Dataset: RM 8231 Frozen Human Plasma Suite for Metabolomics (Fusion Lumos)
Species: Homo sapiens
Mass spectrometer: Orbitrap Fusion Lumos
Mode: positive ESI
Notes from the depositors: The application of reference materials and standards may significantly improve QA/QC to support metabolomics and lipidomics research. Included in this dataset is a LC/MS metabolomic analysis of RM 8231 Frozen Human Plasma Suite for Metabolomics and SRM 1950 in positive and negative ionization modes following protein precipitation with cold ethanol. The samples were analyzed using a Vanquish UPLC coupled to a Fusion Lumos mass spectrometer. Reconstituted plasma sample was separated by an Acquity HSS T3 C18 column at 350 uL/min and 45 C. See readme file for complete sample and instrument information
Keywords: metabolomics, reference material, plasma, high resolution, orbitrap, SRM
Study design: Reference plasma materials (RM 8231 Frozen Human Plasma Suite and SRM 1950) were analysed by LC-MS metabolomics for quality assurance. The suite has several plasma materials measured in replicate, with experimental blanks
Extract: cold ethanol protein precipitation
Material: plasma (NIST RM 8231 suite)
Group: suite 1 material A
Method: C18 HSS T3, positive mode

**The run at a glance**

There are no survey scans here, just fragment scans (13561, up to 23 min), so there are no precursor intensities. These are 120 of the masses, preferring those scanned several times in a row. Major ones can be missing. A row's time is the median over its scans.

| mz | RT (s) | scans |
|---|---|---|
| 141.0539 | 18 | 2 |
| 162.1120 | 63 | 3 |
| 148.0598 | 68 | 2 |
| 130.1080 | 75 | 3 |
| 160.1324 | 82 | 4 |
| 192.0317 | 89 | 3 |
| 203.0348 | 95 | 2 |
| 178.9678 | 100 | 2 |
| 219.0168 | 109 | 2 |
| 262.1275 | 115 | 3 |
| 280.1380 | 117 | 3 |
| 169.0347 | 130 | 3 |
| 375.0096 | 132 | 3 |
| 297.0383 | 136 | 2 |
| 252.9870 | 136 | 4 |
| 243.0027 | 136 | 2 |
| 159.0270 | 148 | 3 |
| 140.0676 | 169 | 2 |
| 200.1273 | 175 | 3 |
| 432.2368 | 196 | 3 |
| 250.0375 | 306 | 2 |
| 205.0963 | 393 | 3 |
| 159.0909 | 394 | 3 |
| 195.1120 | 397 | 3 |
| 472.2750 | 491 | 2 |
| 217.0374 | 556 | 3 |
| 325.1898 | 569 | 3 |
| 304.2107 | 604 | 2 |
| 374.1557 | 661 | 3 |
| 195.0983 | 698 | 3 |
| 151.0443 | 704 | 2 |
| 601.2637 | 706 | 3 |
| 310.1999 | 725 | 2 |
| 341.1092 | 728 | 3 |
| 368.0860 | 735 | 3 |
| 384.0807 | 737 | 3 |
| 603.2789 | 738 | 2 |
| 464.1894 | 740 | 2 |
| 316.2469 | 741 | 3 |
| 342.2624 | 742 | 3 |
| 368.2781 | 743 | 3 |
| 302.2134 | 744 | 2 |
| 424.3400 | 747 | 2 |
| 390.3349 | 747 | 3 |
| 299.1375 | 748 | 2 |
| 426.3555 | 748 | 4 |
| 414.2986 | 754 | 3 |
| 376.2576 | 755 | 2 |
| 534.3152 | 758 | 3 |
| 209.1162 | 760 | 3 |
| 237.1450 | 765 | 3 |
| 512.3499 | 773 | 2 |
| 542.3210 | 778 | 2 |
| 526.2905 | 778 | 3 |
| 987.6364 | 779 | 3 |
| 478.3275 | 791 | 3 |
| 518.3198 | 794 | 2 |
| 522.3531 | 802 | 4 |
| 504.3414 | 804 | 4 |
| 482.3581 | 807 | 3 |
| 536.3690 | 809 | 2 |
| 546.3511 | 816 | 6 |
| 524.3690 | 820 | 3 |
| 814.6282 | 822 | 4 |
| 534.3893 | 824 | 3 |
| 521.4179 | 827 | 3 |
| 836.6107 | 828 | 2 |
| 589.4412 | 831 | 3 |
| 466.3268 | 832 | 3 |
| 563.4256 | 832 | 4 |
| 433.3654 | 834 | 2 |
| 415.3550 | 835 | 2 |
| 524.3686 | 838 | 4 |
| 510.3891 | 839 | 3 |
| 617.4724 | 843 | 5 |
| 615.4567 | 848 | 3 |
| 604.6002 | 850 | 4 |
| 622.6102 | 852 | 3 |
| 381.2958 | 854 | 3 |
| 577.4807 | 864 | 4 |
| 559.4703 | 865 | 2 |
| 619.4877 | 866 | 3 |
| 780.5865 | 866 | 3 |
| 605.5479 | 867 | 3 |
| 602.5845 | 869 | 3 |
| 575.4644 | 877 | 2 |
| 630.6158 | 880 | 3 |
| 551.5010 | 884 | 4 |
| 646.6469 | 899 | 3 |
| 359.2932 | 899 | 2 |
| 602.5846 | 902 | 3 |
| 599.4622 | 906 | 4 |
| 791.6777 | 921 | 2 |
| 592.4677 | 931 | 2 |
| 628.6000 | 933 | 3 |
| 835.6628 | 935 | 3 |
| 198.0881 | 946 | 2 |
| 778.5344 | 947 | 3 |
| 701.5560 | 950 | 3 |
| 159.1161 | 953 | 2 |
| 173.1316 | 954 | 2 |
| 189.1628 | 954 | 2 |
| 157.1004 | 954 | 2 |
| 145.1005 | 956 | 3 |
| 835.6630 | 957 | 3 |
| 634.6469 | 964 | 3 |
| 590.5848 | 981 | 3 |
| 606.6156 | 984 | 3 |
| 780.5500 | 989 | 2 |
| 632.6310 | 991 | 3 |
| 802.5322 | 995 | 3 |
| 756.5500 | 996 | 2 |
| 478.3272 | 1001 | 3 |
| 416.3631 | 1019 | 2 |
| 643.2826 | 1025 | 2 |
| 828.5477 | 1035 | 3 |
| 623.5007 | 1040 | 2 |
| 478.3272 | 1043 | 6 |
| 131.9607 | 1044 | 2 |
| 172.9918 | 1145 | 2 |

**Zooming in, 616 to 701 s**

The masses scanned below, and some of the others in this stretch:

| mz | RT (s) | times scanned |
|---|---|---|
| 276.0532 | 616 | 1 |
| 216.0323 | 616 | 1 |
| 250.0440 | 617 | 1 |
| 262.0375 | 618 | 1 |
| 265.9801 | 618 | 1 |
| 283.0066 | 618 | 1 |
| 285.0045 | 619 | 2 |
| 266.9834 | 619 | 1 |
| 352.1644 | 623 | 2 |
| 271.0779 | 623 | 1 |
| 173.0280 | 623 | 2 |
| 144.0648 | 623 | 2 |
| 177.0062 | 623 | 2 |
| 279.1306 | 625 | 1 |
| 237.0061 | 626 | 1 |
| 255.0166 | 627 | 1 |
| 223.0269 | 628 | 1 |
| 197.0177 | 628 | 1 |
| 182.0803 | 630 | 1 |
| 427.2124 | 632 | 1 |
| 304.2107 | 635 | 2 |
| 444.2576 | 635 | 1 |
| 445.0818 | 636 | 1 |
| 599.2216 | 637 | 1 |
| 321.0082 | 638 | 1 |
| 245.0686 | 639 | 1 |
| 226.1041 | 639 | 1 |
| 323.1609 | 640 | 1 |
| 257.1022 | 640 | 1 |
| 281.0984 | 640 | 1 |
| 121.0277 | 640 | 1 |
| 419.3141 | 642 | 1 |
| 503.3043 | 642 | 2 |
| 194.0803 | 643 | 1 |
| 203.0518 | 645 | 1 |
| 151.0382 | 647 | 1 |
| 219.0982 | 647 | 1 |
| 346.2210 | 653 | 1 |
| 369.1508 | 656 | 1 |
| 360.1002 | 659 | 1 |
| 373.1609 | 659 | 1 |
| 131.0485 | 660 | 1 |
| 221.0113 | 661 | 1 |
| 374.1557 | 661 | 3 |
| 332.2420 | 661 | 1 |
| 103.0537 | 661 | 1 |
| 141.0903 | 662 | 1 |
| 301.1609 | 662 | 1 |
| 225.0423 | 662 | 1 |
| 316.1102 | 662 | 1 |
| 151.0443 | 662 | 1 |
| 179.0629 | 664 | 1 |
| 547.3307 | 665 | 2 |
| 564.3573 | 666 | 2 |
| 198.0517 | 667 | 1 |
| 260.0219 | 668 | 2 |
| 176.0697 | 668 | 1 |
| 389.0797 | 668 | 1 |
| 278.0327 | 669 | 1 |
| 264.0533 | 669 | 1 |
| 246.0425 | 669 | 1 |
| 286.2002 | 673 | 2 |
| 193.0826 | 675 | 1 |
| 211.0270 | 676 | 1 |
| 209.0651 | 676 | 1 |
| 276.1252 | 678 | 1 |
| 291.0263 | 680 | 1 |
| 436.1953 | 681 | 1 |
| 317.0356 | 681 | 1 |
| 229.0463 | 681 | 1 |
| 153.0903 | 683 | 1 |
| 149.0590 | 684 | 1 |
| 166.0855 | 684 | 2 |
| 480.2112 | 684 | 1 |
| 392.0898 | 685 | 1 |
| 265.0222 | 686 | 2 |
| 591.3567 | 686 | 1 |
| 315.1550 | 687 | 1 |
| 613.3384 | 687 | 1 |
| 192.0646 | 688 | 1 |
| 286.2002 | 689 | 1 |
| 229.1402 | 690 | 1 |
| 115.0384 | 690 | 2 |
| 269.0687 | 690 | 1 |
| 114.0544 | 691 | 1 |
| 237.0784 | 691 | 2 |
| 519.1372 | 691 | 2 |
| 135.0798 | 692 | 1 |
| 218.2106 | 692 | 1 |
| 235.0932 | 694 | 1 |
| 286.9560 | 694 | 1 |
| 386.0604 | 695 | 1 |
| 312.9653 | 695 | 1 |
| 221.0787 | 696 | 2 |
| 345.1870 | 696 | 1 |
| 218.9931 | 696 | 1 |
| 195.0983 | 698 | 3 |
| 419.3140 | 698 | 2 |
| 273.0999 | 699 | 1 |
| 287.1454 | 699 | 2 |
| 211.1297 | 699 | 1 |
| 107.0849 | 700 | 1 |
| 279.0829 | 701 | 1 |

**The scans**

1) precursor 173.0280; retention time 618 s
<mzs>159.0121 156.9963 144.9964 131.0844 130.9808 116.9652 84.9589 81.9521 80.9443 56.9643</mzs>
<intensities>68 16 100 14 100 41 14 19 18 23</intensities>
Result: Reads as inorganic or metal-containing ion. A better scan would help confirm this.

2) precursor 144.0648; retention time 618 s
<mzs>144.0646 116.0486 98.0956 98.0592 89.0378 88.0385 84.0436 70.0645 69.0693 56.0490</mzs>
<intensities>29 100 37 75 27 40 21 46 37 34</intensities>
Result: Mass differences fit CH2O2 to 98.0592, C2H4O2 to 84.0436, C2H2O3 to 70.0645. Peaks explained: 98.0592 C5H8NO+, 88.0385 C3H6NO2+, 70.0645 C4H8N+, 69.0693 C5H9+. Ion formula probably C6H10NO3+.

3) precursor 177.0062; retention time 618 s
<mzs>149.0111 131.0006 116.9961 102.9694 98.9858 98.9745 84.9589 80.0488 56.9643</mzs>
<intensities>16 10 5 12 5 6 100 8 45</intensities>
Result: Likely calcium adduct ion: CaC4H9O5+.

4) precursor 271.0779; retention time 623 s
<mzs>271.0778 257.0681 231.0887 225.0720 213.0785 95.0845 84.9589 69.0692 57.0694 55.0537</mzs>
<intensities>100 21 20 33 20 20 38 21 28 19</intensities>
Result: Mass differences fit CH2O2 to 225.0720. Fragments with one fitting formula: 69.0692 C5H9+, 57.0694 C4H9+, 55.0537 C4H7+. Formula: undetermined. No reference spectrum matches.

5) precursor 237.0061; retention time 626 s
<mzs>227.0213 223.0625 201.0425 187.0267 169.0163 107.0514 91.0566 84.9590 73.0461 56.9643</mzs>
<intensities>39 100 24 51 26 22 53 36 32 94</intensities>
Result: Likely calcium adduct ion: CaC9H9O5+.

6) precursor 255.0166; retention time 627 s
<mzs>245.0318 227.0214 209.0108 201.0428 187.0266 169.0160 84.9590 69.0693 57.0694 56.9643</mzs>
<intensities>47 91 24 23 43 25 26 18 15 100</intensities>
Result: Likely calcium adduct ion: CaC9H11O6+.

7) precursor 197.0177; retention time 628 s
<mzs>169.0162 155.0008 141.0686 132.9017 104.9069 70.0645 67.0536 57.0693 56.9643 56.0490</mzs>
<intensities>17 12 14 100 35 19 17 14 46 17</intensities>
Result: Formula: undetermined. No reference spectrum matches.

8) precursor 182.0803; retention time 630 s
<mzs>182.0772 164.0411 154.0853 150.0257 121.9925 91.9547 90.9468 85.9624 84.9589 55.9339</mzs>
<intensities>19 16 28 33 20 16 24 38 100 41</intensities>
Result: Mass differences fit CO to 154.0853. Ion formula probably C9H12NO3+. This ion alone may not settle the call. Much of the strong signal is not assigned to this ion.

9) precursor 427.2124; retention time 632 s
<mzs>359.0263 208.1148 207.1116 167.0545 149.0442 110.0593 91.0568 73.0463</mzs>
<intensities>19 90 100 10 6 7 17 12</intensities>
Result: Fragment formulas: 167.0545 C6H7N4O2+, 149.0442 C6H5N4O+, 110.0593 C6H8NO+. [M+H]+ of C23H27FN4O3; best candidate, uncertain: Paliperidone, Cc1nc2n(c(=O)c1CCN1CCC(c3noc4cc(F)ccc34)CC1)CCCC2O.

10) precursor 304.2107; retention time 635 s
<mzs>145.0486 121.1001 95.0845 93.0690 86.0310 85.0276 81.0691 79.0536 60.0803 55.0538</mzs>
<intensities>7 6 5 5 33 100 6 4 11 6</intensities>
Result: Fragment formulas: 145.0486 C6H9O4+, 85.0276 C4H5O2+, 60.0803 C3H10N+. acylcarnitine; CAR 8:0;O; C15H29NO5; [M+H]+.

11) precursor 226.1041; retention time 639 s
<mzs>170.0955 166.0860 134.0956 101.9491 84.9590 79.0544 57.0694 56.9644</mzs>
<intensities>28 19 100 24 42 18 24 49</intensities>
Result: Fragments with one fitting formula: 57.0694 C4H9+. Formula: undetermined. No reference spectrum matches.

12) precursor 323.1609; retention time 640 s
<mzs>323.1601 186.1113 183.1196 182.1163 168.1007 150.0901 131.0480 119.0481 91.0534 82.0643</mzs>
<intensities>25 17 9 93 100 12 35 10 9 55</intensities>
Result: Fragments with one fitting formula: 150.0901 C9H12NO+, 91.0534 C7H7+, 82.0643 C5H8N+. Formula: undetermined. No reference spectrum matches.

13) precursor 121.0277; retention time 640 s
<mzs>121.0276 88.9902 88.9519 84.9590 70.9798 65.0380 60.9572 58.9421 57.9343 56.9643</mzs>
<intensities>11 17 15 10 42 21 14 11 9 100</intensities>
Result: Likely calcium adduct ion: CaCH9N2O2+.

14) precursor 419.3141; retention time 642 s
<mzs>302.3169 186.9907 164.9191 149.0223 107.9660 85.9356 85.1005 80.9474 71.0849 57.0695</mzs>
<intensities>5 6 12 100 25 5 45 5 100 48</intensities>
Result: Formula candidates: C26H43O4+ 0.66. Top candidate: [M+H]+ of C26H42O4. If C26H43O4+: peaks explained: 149.0223 C8H5O3+, 85.1005 C6H13+, 71.0849 C5H11+, 57.0695 C4H9+. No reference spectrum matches.

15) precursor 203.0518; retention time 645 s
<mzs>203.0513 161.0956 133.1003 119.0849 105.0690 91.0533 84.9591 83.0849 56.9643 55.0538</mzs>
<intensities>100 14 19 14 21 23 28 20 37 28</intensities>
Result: Ion formula probably C6H12NaO6+. The call may need more than this one scan.

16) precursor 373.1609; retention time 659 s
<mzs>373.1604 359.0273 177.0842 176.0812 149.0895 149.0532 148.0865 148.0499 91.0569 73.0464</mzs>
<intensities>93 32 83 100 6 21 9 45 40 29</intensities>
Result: Reads as siloxane background ion. A better scan would help confirm this.

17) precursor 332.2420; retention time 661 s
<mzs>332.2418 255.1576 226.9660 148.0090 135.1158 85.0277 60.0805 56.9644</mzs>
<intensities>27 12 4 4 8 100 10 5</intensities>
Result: Assigned ions: 255.1576 C14H23O4+, 85.0277 C4H5O2+. Fragments are those of a acylcarnitine. Mass fits CAR 10:0;O, C17H33NO5, as [M+H]+. Only the carbons, unsaturation and extra oxygens of the chain are known.

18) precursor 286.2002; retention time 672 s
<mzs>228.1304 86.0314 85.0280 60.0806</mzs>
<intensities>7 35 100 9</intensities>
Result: Peaks explained: 85.0280 C4H5O2+, 60.0806 C3H10N+. CAR 8:1, C15H27NO4, [M+H]+; acylcarnitine by its class-specific fragments.

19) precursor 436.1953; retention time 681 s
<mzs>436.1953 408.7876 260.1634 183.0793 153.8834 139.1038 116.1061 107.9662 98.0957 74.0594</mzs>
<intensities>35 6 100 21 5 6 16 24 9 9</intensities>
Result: Mass differences fit C6H8O6 to 260.1634. Assigned ions: 260.1634 C16H22NO2+, 183.0793 C13H11O+. Likely Propranolol glucuronide, CC(C)NCC(COc1cccc2ccccc12)OC1OC(C(=O)O)C(O)C(O)C1O or a close isomer (C22H29NO8, [M+H]+).
Chance of each structure for C22H29NO8 [M+H]+:
Propranolol glucuronide, CC(C)NCC(COc1cccc2ccccc12)OC1OC(C(=O)O)C(O)C(O)C1O 35%
CC(C)N(CC(O)COc1cccc2ccccc12)C1OC(C(=O)O)C(O)C(O)C1O (in silico) 3%
other 62%

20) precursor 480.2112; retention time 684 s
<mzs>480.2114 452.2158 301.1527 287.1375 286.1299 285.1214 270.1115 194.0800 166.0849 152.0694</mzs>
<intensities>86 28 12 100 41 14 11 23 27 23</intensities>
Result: Mass differences fit CO to 452.2158. Fragment formulas: 452.2158 C25H30N3O5+, 287.1375 C16H19N2O3+, 166.0849 C9H12NO2+. [M+H]+ of C26H29N3O6; a weak lead is C=CC1=C(C)C(=O)NC1=Cc1[nH]c(Cc2[nH]c(C=O)c(C)c2CCC(=O)O)c(CCC(=O)O)c1C or something close to it. Class: Tetrapyrroles and derivatives.
Chance of each structure for C26H29N3O6 [M+H]+:
C=CC1=C(C)C(=O)NC1=Cc1[nH]c(Cc2[nH]c(C=O)c(C)c2CCC(=O)O)c(CCC(=O)O)c1C 33%
C=CC1=C(C)C(=Cc2[nH]c(Cc3[nH]c(C=O)c(C)c3CCC(=O)O)c(CCC(=O)O)c2C)NC1=O 20%
other 47%

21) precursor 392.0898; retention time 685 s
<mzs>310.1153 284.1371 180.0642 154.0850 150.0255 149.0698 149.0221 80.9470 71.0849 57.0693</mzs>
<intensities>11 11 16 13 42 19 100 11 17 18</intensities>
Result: Formula candidates: C17H18N3O6S+ 0.86. Top candidate: [M+H]+ of C17H17N3O6S. If C17H18N3O6S+: assigned ions: 149.0698 C8H9N2O+, 149.0221 C8H5O3+. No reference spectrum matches.

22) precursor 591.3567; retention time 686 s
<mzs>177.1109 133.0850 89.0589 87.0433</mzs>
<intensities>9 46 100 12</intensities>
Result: Assigned ions: 177.1109 C8H17O4+, 133.0850 C6H13O3+, 89.0589 C4H9O2+, 87.0433 C4H7O2+. [M+H]+ of HO-PEG13-OH (C26H54O14); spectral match. OCCOCCOCCOCCOCCOCCOCCOCCOCCOCCOCCOCCOCCO No standard was run, so an isomer is possible.

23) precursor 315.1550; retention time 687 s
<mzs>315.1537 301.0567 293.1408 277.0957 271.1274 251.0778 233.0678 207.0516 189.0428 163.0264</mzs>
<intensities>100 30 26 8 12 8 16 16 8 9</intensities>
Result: Ion formula probably C17H24NaO4+. May be an in-source fragment.

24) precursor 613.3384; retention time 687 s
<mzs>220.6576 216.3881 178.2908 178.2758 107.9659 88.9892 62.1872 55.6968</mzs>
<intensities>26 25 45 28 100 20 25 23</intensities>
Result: Comes out with scan 22, and the two masses fit one molecule, C26H54O14, as [M+H]+ there and [M+Na]+ here. That would make the ion C26H54NaO14+.

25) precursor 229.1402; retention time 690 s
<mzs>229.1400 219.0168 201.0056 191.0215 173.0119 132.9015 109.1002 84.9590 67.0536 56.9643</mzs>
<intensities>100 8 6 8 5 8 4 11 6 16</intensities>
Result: Peaks explained: 109.1002 C8H13+, 67.0536 C5H7+. Ion formula probably C10H22NaO4+.

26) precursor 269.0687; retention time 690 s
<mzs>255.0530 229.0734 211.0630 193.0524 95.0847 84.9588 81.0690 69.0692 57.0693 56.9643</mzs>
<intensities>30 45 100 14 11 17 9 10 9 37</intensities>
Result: Fragments with one fitting formula: 95.0847 C7H11+, 81.0690 C6H9+, 69.0692 C5H9+, 57.0693 C4H9+. Formula: undetermined. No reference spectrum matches.

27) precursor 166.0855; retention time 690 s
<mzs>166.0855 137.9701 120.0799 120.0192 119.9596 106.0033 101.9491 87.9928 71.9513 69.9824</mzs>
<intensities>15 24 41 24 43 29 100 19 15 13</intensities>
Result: Mass differences fit CH2O2 to 120.0799. Ion formula C9H12NO2+; adduct and structure open. Much of the strong signal is not assigned to this ion.

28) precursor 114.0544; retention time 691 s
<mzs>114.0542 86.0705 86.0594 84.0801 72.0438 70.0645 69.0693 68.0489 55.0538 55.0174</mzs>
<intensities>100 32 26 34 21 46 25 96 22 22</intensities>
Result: Mass differences fit CO to 86.0594, C2H2O to 72.0438, CO2 to 70.0645, CH2O2 to 68.0489. Fragments: 86.0594 C4H8NO+, 70.0645 C4H8N+, 68.0489 C4H6N+, 55.0174 C3H3O+. Likely formula C5H7NO2 ([M+H]+, ion C5H8NO2+).

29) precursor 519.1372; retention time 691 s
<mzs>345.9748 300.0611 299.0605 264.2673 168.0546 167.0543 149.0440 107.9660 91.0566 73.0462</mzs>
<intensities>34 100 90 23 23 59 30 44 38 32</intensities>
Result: Reads as siloxane background ion. A better scan would help confirm this.

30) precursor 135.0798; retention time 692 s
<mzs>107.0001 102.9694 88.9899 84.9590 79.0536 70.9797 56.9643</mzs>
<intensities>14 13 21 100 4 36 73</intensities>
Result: Ion formula probably C9H11O+. This ion alone may not settle the call. Much of the strong signal is not assigned to this ion.

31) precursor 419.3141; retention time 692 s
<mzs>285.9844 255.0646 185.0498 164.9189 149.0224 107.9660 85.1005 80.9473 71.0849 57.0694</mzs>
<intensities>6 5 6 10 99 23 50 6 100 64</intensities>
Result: Formula candidates: C26H43O4+ 0.70. Top candidate: [M+H]+ of C26H42O4. If C26H43O4+: fragment formulas: 149.0224 C8H5O3+, 71.0849 C5H11+. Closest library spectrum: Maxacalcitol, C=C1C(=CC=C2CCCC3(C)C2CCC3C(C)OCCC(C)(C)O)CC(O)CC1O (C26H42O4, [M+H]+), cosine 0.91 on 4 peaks; too weak to name it.

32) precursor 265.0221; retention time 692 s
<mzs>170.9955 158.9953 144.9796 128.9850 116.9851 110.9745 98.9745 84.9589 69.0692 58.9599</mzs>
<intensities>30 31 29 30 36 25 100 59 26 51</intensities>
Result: Likely calcium adduct ion: CaC7H13O8+. A better scan would help confirm this.

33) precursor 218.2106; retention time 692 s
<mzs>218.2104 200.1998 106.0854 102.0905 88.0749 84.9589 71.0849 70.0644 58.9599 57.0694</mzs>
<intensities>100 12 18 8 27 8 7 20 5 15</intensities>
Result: Mass differences fit H2O to 200.1998. Peaks explained: 106.0854 C4H12NO2+, 88.0749 C4H10NO+, 70.0644 C4H8N+, 57.0694 C4H9+. [M+H]+ of C12H27NO2; best candidate, uncertain: 2-[2-hydroxyethyl(octyl)amino]ethanol, CCCCCCCCN(CCO)CCO.
Chance of each structure:
2-[2-hydroxyethyl(octyl)amino]ethanol, CCCCCCCCN(CCO)CCO as [M+H]+ 58%
Dodecanoic acid, CCCCCCCCCCCC(=O)O as [M+NH4]+ 7%
other 35%

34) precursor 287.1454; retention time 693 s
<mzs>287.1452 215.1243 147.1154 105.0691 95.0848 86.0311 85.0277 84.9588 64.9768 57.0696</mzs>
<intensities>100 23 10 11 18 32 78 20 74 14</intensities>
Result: Ion formula probably C12H24NaO6+. A better scan would help confirm this.

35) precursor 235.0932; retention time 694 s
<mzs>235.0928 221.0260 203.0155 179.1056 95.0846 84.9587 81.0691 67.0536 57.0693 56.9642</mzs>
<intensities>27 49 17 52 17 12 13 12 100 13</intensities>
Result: Fragment formulas: 95.0846 C7H11+, 81.0691 C6H9+, 57.0693 C4H9+. Likely formula C11H16O4 ([M+Na]+, ion C11H16NaO4+).

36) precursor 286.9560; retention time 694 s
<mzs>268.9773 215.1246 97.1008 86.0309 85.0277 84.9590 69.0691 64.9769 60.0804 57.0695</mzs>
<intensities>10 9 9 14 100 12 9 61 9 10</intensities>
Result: Fragments with one fitting formula: 85.0277 C4H5O2+, 69.0691 C5H9+, 60.0804 C3H10N+, 57.0695 C4H9+. Possible markers: 85.0277 (the acylcarnitine marker). Formula: undetermined. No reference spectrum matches.

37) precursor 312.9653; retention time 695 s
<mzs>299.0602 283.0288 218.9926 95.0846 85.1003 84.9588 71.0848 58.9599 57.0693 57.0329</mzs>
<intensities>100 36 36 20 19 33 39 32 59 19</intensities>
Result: Fragments with one fitting formula: 95.0846 C7H11+, 85.1003 C6H13+, 71.0848 C5H11+, 57.0693 C4H9+, 57.0329 C3H5O+. Formula: undetermined. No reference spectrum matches.

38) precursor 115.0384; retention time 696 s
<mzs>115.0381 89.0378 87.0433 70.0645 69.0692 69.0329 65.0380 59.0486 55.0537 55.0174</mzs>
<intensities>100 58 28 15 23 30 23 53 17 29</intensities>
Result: Mass differences fit CO to 87.0433, CH2O2 to 69.0329, C2H4O2 to 55.0174. Fragments with one fitting formula: 87.0433 C4H7O2+, 69.0329 C4H5O+, 65.0380 C5H5+, 59.0486 C3H7O+, 55.0174 C3H3O+. Formula: undetermined. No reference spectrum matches.

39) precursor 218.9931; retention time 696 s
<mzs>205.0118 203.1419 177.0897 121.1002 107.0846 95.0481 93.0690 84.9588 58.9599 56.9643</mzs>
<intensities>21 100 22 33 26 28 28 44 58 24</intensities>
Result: Fragments with one fitting formula: 95.0481 C6H7O+. Formula: undetermined. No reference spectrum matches.

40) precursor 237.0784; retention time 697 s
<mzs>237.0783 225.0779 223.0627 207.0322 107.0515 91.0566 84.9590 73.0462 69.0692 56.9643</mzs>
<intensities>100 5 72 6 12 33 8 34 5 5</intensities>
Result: Reads as siloxane background ion.

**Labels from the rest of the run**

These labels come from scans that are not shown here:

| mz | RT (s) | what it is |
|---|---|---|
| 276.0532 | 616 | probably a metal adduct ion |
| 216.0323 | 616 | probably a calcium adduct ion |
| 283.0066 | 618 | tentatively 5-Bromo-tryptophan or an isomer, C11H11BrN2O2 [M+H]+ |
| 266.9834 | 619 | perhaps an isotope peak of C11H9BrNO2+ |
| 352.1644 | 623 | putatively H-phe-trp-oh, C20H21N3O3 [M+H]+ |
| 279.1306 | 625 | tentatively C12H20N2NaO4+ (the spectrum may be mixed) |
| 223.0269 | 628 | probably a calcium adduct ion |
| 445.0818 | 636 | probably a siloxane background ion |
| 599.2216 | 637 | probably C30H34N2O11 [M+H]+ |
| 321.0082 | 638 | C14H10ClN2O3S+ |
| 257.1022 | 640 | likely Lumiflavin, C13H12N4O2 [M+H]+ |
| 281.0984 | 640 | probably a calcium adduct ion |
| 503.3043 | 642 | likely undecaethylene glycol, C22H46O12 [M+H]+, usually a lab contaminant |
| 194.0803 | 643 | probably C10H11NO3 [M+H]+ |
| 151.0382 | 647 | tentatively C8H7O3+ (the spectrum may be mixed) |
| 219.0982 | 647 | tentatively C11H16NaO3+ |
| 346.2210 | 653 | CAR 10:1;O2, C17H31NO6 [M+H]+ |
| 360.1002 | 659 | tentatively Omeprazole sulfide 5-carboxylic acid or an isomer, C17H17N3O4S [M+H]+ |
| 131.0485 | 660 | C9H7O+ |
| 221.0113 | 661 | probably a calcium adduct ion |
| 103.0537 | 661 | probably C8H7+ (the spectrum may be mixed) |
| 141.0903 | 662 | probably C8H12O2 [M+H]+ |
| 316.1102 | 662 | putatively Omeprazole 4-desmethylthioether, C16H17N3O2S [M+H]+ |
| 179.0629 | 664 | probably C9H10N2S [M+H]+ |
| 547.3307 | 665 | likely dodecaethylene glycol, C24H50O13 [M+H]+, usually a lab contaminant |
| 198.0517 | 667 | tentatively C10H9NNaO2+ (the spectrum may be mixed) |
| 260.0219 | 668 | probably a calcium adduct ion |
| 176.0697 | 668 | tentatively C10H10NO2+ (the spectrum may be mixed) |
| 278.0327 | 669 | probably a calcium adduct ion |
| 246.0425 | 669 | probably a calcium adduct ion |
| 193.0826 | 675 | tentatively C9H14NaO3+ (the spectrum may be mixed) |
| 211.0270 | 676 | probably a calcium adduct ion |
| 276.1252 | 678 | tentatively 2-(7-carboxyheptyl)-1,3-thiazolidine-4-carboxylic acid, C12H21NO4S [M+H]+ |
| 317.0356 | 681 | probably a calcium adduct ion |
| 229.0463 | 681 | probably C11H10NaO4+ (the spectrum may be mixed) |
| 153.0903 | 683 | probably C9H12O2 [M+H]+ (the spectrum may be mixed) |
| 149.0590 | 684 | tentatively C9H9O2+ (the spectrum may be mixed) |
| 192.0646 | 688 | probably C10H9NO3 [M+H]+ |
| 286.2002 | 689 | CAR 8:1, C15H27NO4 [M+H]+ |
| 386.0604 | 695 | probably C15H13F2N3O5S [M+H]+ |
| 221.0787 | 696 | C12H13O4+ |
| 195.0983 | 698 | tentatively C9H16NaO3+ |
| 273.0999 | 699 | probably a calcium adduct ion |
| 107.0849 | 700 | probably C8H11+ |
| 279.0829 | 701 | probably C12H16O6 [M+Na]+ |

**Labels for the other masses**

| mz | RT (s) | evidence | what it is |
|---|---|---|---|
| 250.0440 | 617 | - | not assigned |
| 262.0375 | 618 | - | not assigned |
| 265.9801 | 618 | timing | probably [M+H-NH3]+ of the molecule that gives 283.0066 (tentatively 5-Bromo-tryptophan or an isomer) |
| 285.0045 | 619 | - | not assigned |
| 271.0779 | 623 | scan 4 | not assigned |
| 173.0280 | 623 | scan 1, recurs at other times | probably an inorganic or metal-containing ion (perhaps background, or a peak's tail) |
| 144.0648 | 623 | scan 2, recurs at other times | tentatively C6H10NO3+ (perhaps background, or a peak's tail) |
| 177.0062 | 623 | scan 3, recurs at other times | probably a calcium adduct ion (perhaps background, or a peak's tail) |
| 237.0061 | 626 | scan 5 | probably a calcium adduct ion |
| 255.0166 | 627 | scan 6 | probably a calcium adduct ion |
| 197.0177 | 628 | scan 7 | not assigned |
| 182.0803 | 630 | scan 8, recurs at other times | tentatively C9H12NO3+ (the spectrum may be mixed) (perhaps background, or a peak's tail) |
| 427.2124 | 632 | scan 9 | tentatively Paliperidone, C23H27FN4O3 [M+H]+ |
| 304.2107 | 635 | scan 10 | CAR 8:0;O, C15H29NO5 [M+H]+ |
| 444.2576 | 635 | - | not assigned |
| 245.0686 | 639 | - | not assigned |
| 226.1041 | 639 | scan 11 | not assigned |
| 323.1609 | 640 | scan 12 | not assigned |
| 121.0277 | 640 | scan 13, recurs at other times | probably a calcium adduct ion (perhaps background, or a peak's tail) |
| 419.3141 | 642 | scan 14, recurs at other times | not assigned (perhaps background, or a peak's tail) |
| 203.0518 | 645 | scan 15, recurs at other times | tentatively C6H12NaO6+ (perhaps background, or a peak's tail) |
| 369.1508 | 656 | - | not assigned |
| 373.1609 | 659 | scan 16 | probably a siloxane background ion |
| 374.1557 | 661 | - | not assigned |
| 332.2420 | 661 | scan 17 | CAR 10:0;O, C17H33NO5 [M+H]+ |
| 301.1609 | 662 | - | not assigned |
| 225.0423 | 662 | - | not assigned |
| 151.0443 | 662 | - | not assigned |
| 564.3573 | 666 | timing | probably [M+NH4]+ of the molecule that gives 547.3307 (likely dodecaethylene glycol), usually a lab contaminant |
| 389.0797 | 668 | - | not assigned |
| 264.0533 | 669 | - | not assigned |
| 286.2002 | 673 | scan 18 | CAR 8:1, C15H27NO4 [M+H]+ |
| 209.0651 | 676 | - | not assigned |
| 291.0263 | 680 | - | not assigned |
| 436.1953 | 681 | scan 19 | likely Propranolol glucuronide or an isomer, C22H29NO8 [M+H]+ |
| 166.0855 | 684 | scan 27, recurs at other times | probably C9H12NO2+ (the spectrum may be mixed) (perhaps background, or a peak's tail) |
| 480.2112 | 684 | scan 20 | tentatively C=CC1=C(C)C(=O)NC1=Cc1[nH]c(Cc2[nH]c(C=O)c(C)c2CCC(=O)O)c(CCC(=O)O)c1C or an isomer, C26H29N3O6 [M+H]+ |
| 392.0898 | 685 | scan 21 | not assigned |
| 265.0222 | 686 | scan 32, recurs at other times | probably a calcium adduct ion (perhaps background, or a peak's tail) |
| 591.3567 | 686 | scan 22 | putatively HO-PEG13-OH, C26H54O14 [M+H]+, usually a lab contaminant |
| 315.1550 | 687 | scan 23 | tentatively C17H24NaO4+ |
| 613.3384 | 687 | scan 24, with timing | probably [M+Na]+ of the molecule that gives 591.3567 (putatively HO-PEG13-OH), usually a lab contaminant |
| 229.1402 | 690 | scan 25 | tentatively C10H22NaO4+ |
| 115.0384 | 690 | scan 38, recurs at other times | not assigned (perhaps background, or a peak's tail) |
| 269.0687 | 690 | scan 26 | not assigned |
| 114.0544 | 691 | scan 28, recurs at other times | probably C5H7NO2 [M+H]+ (perhaps background, or a peak's tail) |
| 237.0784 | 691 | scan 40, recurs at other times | probably a siloxane background ion (perhaps background, or a peak's tail) |
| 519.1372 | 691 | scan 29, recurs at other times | probably a siloxane background ion (perhaps background, or a peak's tail) |
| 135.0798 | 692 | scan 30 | tentatively C9H11O+ (the spectrum may be mixed) |
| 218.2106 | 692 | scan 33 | tentatively 2-[2-hydroxyethyl(octyl)amino]ethanol, C12H27NO2 [M+H]+, usually a lab contaminant |
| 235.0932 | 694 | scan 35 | probably C11H16O4 [M+Na]+ |
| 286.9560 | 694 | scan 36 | not assigned |
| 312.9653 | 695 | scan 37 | not assigned |
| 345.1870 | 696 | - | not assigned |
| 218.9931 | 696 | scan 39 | not assigned |
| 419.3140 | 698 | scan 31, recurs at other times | not assigned (perhaps background, or a peak's tail) |
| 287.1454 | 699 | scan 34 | tentatively C12H24NaO6+ |
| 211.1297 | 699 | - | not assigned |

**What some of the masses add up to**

- At 618 s, 2 masses probably come from one molecule, tentatively 5-Bromo-tryptophan or an isomer (C11H11BrN2O2): 283.0066 [M+H]+ and 265.9801 [M+H-NH3]+.
- At 665 s, 2 masses probably come from one molecule, likely dodecaethylene glycol (C24H50O13), usually a lab contaminant: 547.3307 [M+H]+ and 564.3573 [M+NH4]+.
- At 686 s, 2 masses probably come from one molecule, putatively HO-PEG13-OH (C26H54O14), usually a lab contaminant: 591.3567 [M+H]+ and 613.3384 [M+Na]+.